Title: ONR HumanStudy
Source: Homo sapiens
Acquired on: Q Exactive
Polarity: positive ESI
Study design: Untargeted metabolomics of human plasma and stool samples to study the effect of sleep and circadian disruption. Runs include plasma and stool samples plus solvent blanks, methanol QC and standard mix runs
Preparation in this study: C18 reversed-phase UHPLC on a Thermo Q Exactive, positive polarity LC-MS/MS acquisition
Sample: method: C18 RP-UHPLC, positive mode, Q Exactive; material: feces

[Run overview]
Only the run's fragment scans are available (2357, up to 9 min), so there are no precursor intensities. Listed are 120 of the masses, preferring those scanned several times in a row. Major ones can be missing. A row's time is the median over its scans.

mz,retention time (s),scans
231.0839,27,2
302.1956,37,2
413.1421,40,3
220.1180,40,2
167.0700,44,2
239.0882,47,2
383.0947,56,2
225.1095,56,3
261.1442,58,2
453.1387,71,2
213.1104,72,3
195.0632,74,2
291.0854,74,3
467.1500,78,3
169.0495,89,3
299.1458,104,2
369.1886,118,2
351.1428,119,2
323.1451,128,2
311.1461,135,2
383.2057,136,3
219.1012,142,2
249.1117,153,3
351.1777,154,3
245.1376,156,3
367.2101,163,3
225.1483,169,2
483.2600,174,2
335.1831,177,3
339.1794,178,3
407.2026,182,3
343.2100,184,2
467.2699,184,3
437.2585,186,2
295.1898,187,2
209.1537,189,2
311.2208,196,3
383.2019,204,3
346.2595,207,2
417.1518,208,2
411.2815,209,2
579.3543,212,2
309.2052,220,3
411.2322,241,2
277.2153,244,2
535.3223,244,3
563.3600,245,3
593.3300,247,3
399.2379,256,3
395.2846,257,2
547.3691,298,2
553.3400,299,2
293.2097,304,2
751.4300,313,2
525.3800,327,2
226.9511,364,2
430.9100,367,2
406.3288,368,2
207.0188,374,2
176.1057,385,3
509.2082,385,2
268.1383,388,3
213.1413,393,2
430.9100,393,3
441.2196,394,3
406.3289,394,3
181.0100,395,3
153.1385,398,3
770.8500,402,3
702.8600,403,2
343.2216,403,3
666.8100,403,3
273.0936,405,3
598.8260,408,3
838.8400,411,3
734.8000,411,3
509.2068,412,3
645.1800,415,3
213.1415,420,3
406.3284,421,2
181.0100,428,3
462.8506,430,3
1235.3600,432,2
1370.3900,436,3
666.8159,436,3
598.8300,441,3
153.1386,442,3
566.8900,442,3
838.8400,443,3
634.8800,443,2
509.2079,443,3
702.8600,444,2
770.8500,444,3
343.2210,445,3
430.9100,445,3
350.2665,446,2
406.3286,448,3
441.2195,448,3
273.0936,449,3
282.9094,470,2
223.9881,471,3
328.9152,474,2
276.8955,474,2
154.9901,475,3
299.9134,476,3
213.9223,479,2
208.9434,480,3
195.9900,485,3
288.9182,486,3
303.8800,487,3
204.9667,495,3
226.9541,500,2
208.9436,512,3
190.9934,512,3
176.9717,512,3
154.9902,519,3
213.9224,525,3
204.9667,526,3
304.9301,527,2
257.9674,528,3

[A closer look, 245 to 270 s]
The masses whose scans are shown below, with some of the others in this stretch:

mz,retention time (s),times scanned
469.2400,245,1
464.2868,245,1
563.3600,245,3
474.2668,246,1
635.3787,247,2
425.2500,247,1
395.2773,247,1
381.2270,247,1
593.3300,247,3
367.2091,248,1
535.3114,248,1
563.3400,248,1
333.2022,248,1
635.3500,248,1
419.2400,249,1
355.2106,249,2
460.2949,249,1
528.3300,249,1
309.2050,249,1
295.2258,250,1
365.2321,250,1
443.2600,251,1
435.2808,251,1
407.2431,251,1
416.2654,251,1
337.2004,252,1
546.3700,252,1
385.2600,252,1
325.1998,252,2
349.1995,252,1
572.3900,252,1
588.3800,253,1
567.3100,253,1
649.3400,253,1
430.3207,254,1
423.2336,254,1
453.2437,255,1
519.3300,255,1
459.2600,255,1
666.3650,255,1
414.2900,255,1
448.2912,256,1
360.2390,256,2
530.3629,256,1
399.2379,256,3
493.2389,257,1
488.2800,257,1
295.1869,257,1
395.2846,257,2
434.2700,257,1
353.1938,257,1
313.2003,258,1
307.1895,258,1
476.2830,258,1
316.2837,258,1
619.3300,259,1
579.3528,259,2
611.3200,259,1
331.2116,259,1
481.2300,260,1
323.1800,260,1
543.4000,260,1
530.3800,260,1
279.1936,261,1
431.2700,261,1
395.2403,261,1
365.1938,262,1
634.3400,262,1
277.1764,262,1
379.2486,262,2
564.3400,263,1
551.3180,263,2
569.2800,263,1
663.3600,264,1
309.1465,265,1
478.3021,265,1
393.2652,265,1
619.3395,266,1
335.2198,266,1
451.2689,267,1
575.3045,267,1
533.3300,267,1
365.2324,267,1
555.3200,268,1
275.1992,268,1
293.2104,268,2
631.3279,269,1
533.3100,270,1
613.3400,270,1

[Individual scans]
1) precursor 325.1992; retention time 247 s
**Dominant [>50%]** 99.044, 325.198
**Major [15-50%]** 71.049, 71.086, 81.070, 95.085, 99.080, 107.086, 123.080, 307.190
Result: Composition C18H29O5+; not identified further. Estimated probability 1.00.
Annotated peaks:
71.049: C4H7O+
71.086: C5H11+
81.070: C6H9+
95.085: C7H11+
99.044: C5H7O2+
99.080: C6H11O+
107.086: C8H11+
307.190: C18H27O4+ (loss of H2O)
325.198: C18H29O5+ (precursor)

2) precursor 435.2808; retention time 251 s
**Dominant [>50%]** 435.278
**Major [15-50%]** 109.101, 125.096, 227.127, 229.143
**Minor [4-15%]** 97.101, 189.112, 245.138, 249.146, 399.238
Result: Fragments with one fitting formula: 109.101 C8H13+, 97.101 C7H13+. Ranked ion formulas (unconfirmed): C19H39N4O7+, score 0.25.

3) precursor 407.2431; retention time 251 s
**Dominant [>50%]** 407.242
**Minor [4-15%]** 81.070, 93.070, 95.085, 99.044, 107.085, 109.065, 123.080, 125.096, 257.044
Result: Ion formula probably C23H35O6+. Another ion of the same compound would help confirm this. Estimated probability 0.76.
Annotated peaks:
81.070: C6H9+
93.070: C7H9+
95.085: C7H11+
99.044: C5H7O2+
107.085: C8H11+
109.065: C7H9O+
407.242: C23H35O6+ (precursor)

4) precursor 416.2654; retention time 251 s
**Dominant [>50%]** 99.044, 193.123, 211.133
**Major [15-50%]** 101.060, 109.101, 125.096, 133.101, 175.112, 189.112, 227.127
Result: C21H38NO7+; most likely C21H34O7 as [M+NH4]+. No structure assigned. Estimated probability 0.97.
Annotated peaks:
99.044: C5H7O2+
101.060: C5H9O2+
109.101: C8H13+
133.101: C10H13+
175.112: C12H15O+
189.112: C9H17O4+
193.123: C12H17O2+
211.133: C12H19O3+
227.127: C12H19O4+ (loss of C9H19NO3)

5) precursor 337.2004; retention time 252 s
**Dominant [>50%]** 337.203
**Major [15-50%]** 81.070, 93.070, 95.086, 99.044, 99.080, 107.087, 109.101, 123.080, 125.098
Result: Composition C19H29O5+; not identified further. Another ion of the same compound would help confirm this. Estimated probability 0.94.
Annotated peaks:
81.070: C6H9+
93.070: C7H9+
95.086: C7H11+
99.044: C5H7O2+
99.080: C6H11O+
107.087: C8H11+
109.101: C8H13+
337.203: C19H29O5+ (precursor)

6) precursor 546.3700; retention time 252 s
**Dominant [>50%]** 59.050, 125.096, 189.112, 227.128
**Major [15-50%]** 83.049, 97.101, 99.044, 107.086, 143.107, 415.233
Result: Fragments with one fitting formula: 107.086 C8H11+, 97.101 C7H13+, 59.050 C3H7O+.

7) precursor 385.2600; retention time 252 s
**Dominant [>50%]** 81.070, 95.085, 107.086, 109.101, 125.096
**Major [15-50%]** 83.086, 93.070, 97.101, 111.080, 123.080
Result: Ion formula probably C21H37O6+. Another ion of the same compound would help confirm this. Estimated probability 0.89.
Annotated peaks:
81.070: C6H9+
83.086: C6H11+
93.070: C7H9+
95.085: C7H11+
97.101: C7H13+
107.086: C8H11+
109.101: C8H13+
111.080: C7H11O+

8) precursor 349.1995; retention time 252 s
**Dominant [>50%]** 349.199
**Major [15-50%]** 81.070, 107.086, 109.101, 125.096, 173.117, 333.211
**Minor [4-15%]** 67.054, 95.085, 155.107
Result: Ion formula probably C18H30NaO5+. Estimated probability 0.67.
Annotated peaks:
67.054: C5H7+
81.070: C6H9+
95.085: C7H11+
107.086: C8H11+
109.101: C8H13+
155.107: C9H15O2+ (loss of C9H15NaO3)
173.117: C9H17O3+ (loss of C9H13NaO2)
349.199: C18H30NaO5+ (precursor)

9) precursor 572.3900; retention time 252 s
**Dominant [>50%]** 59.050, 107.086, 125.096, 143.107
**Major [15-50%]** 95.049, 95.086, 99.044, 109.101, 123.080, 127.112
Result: Fragments with one fitting formula: 109.101 C8H13+, 107.086 C8H11+, 95.086 C7H11+, 59.050 C3H7O+.

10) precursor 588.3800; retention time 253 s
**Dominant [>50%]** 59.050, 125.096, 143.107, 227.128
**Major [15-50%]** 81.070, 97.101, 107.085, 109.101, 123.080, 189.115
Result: Fragments with one fitting formula: 109.101 C8H13+, 107.085 C8H11+, 97.101 C7H13+, 81.070 C6H9+, 59.050 C3H7O+.

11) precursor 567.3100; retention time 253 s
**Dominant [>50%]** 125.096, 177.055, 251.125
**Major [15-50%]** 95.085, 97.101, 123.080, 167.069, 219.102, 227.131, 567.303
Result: Fragments with one fitting formula: 97.101 C7H13+, 95.085 C7H11+.

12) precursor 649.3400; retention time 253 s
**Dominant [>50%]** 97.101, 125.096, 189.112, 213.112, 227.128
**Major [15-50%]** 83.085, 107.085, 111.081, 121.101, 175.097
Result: Ion formula probably C31H53O14+. Another ion of the same compound would help confirm this. Estimated probability 0.58.
Annotated peaks:
83.085: C6H11+
97.101: C7H13+
107.085: C8H11+
111.081: C7H11O+
175.097: C8H15O4+
189.112: C9H17O4+
213.112: C11H17O4+
227.128: C12H19O4+

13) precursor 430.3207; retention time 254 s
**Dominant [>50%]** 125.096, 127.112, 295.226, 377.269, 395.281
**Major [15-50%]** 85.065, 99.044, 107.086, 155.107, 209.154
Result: Mass differences fit H2O + NH3 to 395.281. Fragments with one fitting formula: 107.086 C8H11+.

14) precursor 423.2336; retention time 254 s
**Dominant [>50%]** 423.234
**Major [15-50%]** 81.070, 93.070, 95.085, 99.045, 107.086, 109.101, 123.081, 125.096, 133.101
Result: Fragments with one fitting formula: 133.101 C10H13+, 109.101 C8H13+, 107.086 C8H11+, 99.045 C5H7O2+, 95.085 C7H11+, 93.070 C7H9+, 81.070 C6H9+.

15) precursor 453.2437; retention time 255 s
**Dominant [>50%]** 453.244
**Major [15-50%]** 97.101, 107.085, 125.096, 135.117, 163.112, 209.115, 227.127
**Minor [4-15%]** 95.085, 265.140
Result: Composition C22H38NaO8+; not identified further. Another ion of the same compound would help confirm this. Estimated probability 0.96.
Annotated peaks:
95.085: C7H11+
97.101: C7H13+
107.085: C8H11+
135.117: C10H15+
163.112: C11H15O+
209.115: C10H18NaO3+
227.127: C12H19O4+
265.140: C13H22NaO4+ (loss of C9H16O4)
453.244: C22H38NaO8+ (precursor)

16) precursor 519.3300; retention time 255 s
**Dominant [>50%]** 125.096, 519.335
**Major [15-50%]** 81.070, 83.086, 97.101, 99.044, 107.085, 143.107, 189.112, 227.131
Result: Ion formula probably C30H47O7+. The call may need more than this one scan. Estimated probability 0.55.
Annotated peaks:
81.070: C6H9+
83.086: C6H11+
97.101: C7H13+
99.044: C5H7O2+
107.085: C8H11+
143.107: C8H15O2+
189.112: C9H17O4+
519.335: C30H47O7+ (precursor)

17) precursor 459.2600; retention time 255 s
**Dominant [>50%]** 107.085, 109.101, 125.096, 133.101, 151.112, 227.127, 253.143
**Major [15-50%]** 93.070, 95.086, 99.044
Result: Composition C23H39O9+; not identified further. Estimated probability 0.96.
Annotated peaks:
93.070: C7H9+
95.086: C7H11+
99.044: C5H7O2+
107.085: C8H11+
109.101: C8H13+
133.101: C10H13+
151.112: C10H15O+
227.127: C12H19O4+
253.143: C14H21O4+

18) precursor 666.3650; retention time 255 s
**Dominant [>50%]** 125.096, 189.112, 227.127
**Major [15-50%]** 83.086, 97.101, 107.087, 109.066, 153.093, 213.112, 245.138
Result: Ion formula probably C31H56NO14+. Estimated probability 0.79.
Annotated peaks:
83.086: C6H11+
97.101: C7H13+
107.087: C8H11+
109.066: C7H9O+
189.112: C9H17O4+
213.112: C11H17O4+
227.127: C12H19O4+
245.138: C12H21O5+

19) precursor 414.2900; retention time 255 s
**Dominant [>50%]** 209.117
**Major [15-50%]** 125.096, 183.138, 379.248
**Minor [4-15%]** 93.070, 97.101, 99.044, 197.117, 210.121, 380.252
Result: Fragments with one fitting formula: 97.101 C7H13+, 93.070 C7H9+.

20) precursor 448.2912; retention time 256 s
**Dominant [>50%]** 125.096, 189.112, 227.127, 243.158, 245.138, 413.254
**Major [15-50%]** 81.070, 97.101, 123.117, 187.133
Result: Ion formula probably C22H42NO8+.
Annotated peaks:
81.070: C6H9+
97.101: C7H13+
123.117: C9H15+
187.133: C10H19O3+
189.112: C9H17O4+
227.127: C12H19O4+
243.158: C13H23O4+
245.138: C12H21O5+
413.254: C22H37O7+ (loss of H2O + NH3)

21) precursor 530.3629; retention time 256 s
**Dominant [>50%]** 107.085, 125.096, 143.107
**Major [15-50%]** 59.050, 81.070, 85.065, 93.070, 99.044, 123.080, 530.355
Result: Fragments with one fitting formula: 107.085 C8H11+, 93.070 C7H9+, 81.070 C6H9+, 59.050 C3H7O+. Ranked ion formulas (unconfirmed): C35H48NO3+, score 0.26.

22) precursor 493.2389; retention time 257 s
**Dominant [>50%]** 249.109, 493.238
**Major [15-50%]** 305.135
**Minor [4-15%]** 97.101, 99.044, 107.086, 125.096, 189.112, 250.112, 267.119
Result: C24H38NaO9+; most likely C24H38O9 as [M+Na]+. No structure assigned. Estimated probability 0.86.
Annotated peaks:
97.101: C7H13+
99.044: C5H7O2+
107.086: C8H11+
189.112: C9H17O4+
249.109: C12H18NaO4+
267.119: C12H20NaO5+
305.135: C15H22NaO5+ (loss of C9H16O4)
493.238: C24H38NaO9+ (precursor)

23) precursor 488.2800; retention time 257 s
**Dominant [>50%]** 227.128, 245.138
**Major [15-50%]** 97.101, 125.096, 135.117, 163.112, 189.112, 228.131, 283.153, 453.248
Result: Appears at about the same time as scan 22, and the two masses fit one molecule, C24H38O9, as [M+Na]+ there and [M+NH4]+ here. Without that clue: Fragments with one fitting formula: 135.117 C10H15+, 97.101 C7H13+.

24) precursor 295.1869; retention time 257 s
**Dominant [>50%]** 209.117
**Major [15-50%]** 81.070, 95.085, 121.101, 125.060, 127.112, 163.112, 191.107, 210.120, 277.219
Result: Ion formula probably C17H27O4+. Estimated probability 0.59.
Annotated peaks:
81.070: C6H9+
95.085: C7H11+
125.060: C7H9O2+ (loss of C10H18O2)
127.112: C8H15O+ (loss of C9H12O3)
163.112: C11H15O+ (loss of C6H12O3)
191.107: C12H15O2+ (loss of C5H12O2)
209.117: C12H17O3+ (loss of C5H10O)

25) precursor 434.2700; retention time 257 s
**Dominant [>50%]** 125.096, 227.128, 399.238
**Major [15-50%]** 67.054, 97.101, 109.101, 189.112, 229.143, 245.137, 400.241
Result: Fragments with one fitting formula: 109.101 C8H13+, 97.101 C7H13+, 67.054 C5H7+.

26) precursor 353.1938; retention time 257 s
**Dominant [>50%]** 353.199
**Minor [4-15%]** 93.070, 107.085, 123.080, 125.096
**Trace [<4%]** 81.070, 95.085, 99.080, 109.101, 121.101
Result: C19H29O6+; most likely C19H28O6 as [M+H]+. No structure assigned. This scan alone may not settle the call. Estimated probability 0.72.
Annotated peaks:
81.070: C6H9+
93.070: C7H9+
95.085: C7H11+
99.080: C6H11O+
107.085: C8H11+
109.101: C8H13+
353.199: C19H29O6+ (precursor)

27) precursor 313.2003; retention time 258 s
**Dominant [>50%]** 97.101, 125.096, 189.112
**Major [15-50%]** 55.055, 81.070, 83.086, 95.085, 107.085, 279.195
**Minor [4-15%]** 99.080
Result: Ion formula probably C17H29O5+. Estimated probability 0.88.
Annotated peaks:
55.055: C4H7+
81.070: C6H9+
83.086: C6H11+
95.085: C7H11+
97.101: C7H13+
99.080: C6H11O+
107.085: C8H11+
189.112: C9H17O4+ (loss of C8H12O)

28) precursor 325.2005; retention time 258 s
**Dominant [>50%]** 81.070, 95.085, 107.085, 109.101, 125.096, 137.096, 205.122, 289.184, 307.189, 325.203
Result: Composition C18H29O5+; not identified further. Estimated probability 0.94.
Annotated peaks:
81.070: C6H9+
95.085: C7H11+
107.085: C8H11+
109.101: C8H13+
137.096: C9H13O+ (loss of C9H16O4)
205.122: C13H17O2+ (loss of C5H12O3)
307.189: C18H27O4+ (loss of H2O)
325.203: C18H29O5+ (precursor)

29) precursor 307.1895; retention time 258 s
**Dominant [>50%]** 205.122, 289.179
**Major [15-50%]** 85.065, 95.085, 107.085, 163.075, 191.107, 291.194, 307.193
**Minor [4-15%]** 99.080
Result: A weak lead: FA 18:5;O2, C18H26O4, [M+H]+. Estimated probability 0.66.
Annotated peaks:
85.065: C5H9O+
95.085: C7H11+
99.080: C6H11O+
107.085: C8H11+
163.075: C10H11O2+ (loss of C8H16O2)
191.107: C12H15O2+ (loss of C6H12O2)
205.122: C13H17O2+ (loss of C5H10O2)
289.179: C18H25O3+ (loss of H2O)
307.193: C18H27O4+ (precursor)

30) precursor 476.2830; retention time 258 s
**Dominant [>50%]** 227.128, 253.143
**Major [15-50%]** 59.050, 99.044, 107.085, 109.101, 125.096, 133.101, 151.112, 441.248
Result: C23H42NO9+; most likely C23H38O9 as [M+NH4]+. No structure assigned. This scan alone may not settle the call. Estimated probability 0.71.
Annotated peaks:
59.050: C3H7O+
99.044: C5H7O2+
107.085: C8H11+
109.101: C8H13+
133.101: C10H13+
151.112: C10H15O+
227.128: C12H19O4+
253.143: C14H21O4+
441.248: C23H37O8+ (loss of H2O + NH3)

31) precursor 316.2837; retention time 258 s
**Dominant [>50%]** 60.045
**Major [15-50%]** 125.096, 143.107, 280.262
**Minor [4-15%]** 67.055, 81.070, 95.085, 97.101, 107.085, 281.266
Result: Ion formula probably C18H38NO3+. Estimated probability 0.86.
Annotated peaks:
60.045: C2H6NO+
67.055: C5H7+
81.070: C6H9+
95.085: C7H11+
97.101: C7H13+
107.085: C8H11+
143.107: C8H15O2+ (loss of C10H23NO)
280.262: C18H34NO+ (loss of 2 H2O)

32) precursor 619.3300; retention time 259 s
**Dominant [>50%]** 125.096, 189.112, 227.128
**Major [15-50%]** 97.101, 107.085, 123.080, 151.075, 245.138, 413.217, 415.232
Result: C30H51O13+; most likely C30H50O13 as [M+H]+. No structure assigned. This scan alone may not settle the call. Estimated probability 0.79.
Annotated peaks:
97.101: C7H13+
107.085: C8H11+
151.075: C9H11O2+
189.112: C9H17O4+
227.128: C12H19O4+
245.138: C12H21O5+
413.217: C21H33O8+
415.232: C21H35O8+

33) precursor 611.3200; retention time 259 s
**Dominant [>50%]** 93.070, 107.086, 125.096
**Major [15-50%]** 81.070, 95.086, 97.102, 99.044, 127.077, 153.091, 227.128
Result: Fragments with one fitting formula: 107.086 C8H11+, 97.102 C7H13+, 95.086 C7H11+, 93.070 C7H9+, 81.070 C6H9+.

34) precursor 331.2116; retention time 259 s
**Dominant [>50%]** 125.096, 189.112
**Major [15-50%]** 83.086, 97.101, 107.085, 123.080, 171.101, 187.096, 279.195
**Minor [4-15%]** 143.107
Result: C17H31O6+; most likely C17H30O6 as [M+H]+. No structure assigned. Estimated probability 0.95.
Annotated peaks:
83.086: C6H11+
97.101: C7H13+
107.085: C8H11+
143.107: C8H15O2+ (loss of C9H16O4)
171.101: C9H15O3+ (loss of C8H16O3)
187.096: C9H15O4+ (loss of C8H16O2)
189.112: C9H17O4+ (loss of C8H14O2)
Chance of each structure for C17H30O6 [M+H]+:
10% O=C(O)CCCCCCCOC(=O)CCCCCCCC(=O)O (in silico)
90% none of these

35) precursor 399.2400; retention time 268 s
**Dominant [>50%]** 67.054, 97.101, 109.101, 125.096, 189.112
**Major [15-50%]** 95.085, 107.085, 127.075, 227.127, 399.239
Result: This mass peaks at the same time as that of scan 4, and together they fit one molecule, C21H34O7, as [M+NH4]+ there and [M+H]+ here. That would make the ion C21H35O7+.
Annotated peaks:
67.054: C5H7+
95.085: C7H11+
97.101: C7H13+
107.085: C8H11+
109.101: C8H13+
127.075: C7H11O2+
189.112: C9H17O4+
227.127: C12H19O4+ (loss of C9H16O3)
399.239: C21H35O7+ (precursor)

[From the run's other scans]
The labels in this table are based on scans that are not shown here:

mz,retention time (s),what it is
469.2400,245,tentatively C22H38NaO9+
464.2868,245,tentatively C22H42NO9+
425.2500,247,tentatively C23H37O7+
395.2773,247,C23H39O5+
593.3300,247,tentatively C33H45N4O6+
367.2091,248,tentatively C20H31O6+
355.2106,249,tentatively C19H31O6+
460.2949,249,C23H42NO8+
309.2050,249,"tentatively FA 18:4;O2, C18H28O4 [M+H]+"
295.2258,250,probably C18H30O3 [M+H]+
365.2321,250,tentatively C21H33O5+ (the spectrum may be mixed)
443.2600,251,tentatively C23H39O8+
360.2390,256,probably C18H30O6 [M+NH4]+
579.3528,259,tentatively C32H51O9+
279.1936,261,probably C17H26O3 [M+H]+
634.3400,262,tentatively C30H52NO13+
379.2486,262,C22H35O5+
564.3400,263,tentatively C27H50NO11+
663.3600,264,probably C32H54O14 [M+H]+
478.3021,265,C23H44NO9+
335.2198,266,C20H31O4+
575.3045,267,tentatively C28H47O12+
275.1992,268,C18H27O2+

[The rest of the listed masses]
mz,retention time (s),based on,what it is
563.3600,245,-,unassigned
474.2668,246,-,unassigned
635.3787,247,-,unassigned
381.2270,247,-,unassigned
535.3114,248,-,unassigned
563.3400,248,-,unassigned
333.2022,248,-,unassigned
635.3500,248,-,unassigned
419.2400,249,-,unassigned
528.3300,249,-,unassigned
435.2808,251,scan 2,unassigned
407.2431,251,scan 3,tentatively C23H35O6+
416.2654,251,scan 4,probably C21H34O7 [M+NH4]+
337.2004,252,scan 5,probably C19H29O5+
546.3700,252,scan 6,unassigned
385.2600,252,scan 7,tentatively C21H37O6+
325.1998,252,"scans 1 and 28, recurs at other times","C18H29O5+ (perhaps background, or a peak's tail)"
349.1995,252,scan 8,tentatively C18H30NaO5+
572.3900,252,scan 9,unassigned
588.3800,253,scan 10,unassigned
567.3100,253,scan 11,unassigned
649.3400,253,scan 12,tentatively C31H53O14+
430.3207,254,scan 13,unassigned
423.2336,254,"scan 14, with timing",probably [M+H-2H2O]+ of the molecule that gives 476.2830 (C23H38O9)
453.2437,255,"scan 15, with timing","probably C22H38NaO8+, though it may just be [M+H-H2O]+ of the molecule that gives 493.2389 (C24H38O9)"
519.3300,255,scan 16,tentatively C30H47O7+
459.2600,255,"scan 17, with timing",probably [M+H]+ of the molecule that gives 476.2830 (C23H38O9)
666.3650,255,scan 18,tentatively C31H56NO14+
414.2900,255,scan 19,unassigned
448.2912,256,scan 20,tentatively C22H42NO8+
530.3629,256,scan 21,unassigned
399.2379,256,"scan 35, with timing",probably [M+H]+ of the molecule that gives 416.2654 (C21H34O7)
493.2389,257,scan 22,probably C24H38O9 [M+Na]+
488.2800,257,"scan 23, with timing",probably [M+NH4]+ of the molecule that gives 493.2389 (C24H38O9)
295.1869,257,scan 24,tentatively C17H27O4+
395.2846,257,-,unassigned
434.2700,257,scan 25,unassigned
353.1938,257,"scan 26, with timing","probably C19H28O6 [M+H]+, though it may just be [M+Na]+ of the molecule that gives 331.2116 (C17H30O6)"
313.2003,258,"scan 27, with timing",probably [M+H-H2O]+ of the molecule that gives 331.2116 (C17H30O6)
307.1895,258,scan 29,"tentatively FA 18:5;O2, C18H26O4 [M+H]+"
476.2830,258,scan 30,probably C23H38O9 [M+NH4]+
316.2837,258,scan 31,tentatively C18H38NO3+
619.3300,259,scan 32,probably C30H50O13 [M+H]+
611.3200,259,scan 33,unassigned
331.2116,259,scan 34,probably C17H30O6 [M+H]+
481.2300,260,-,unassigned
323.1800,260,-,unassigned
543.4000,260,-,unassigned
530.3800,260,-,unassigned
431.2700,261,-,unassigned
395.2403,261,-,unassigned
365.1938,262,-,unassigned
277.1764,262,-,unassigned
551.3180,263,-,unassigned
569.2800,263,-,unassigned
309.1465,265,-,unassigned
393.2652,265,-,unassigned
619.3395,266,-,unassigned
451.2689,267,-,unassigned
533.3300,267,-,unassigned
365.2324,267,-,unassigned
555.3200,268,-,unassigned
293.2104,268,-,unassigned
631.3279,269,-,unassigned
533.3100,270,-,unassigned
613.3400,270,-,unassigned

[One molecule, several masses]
- At 251 s, 2 masses probably come from one molecule, C21H34O7: 416.2654 [M+NH4]+ and 399.2379 [M+H]+.
- At 257 s, 2 masses probably come from one molecule, C24H38O9: 493.2389 [M+Na]+ and 488.2800 [M+NH4]+.
- At 258 s, 3 masses probably come from one molecule, C23H38O9: 476.2830 [M+NH4]+, 459.2600 [M+H]+ and 423.2336 [M+H-2H2O]+.
- At 259 s, 2 masses probably come from one molecule, C17H30O6: 331.2116 [M+H]+ and 313.2003 [M+H-H2O]+.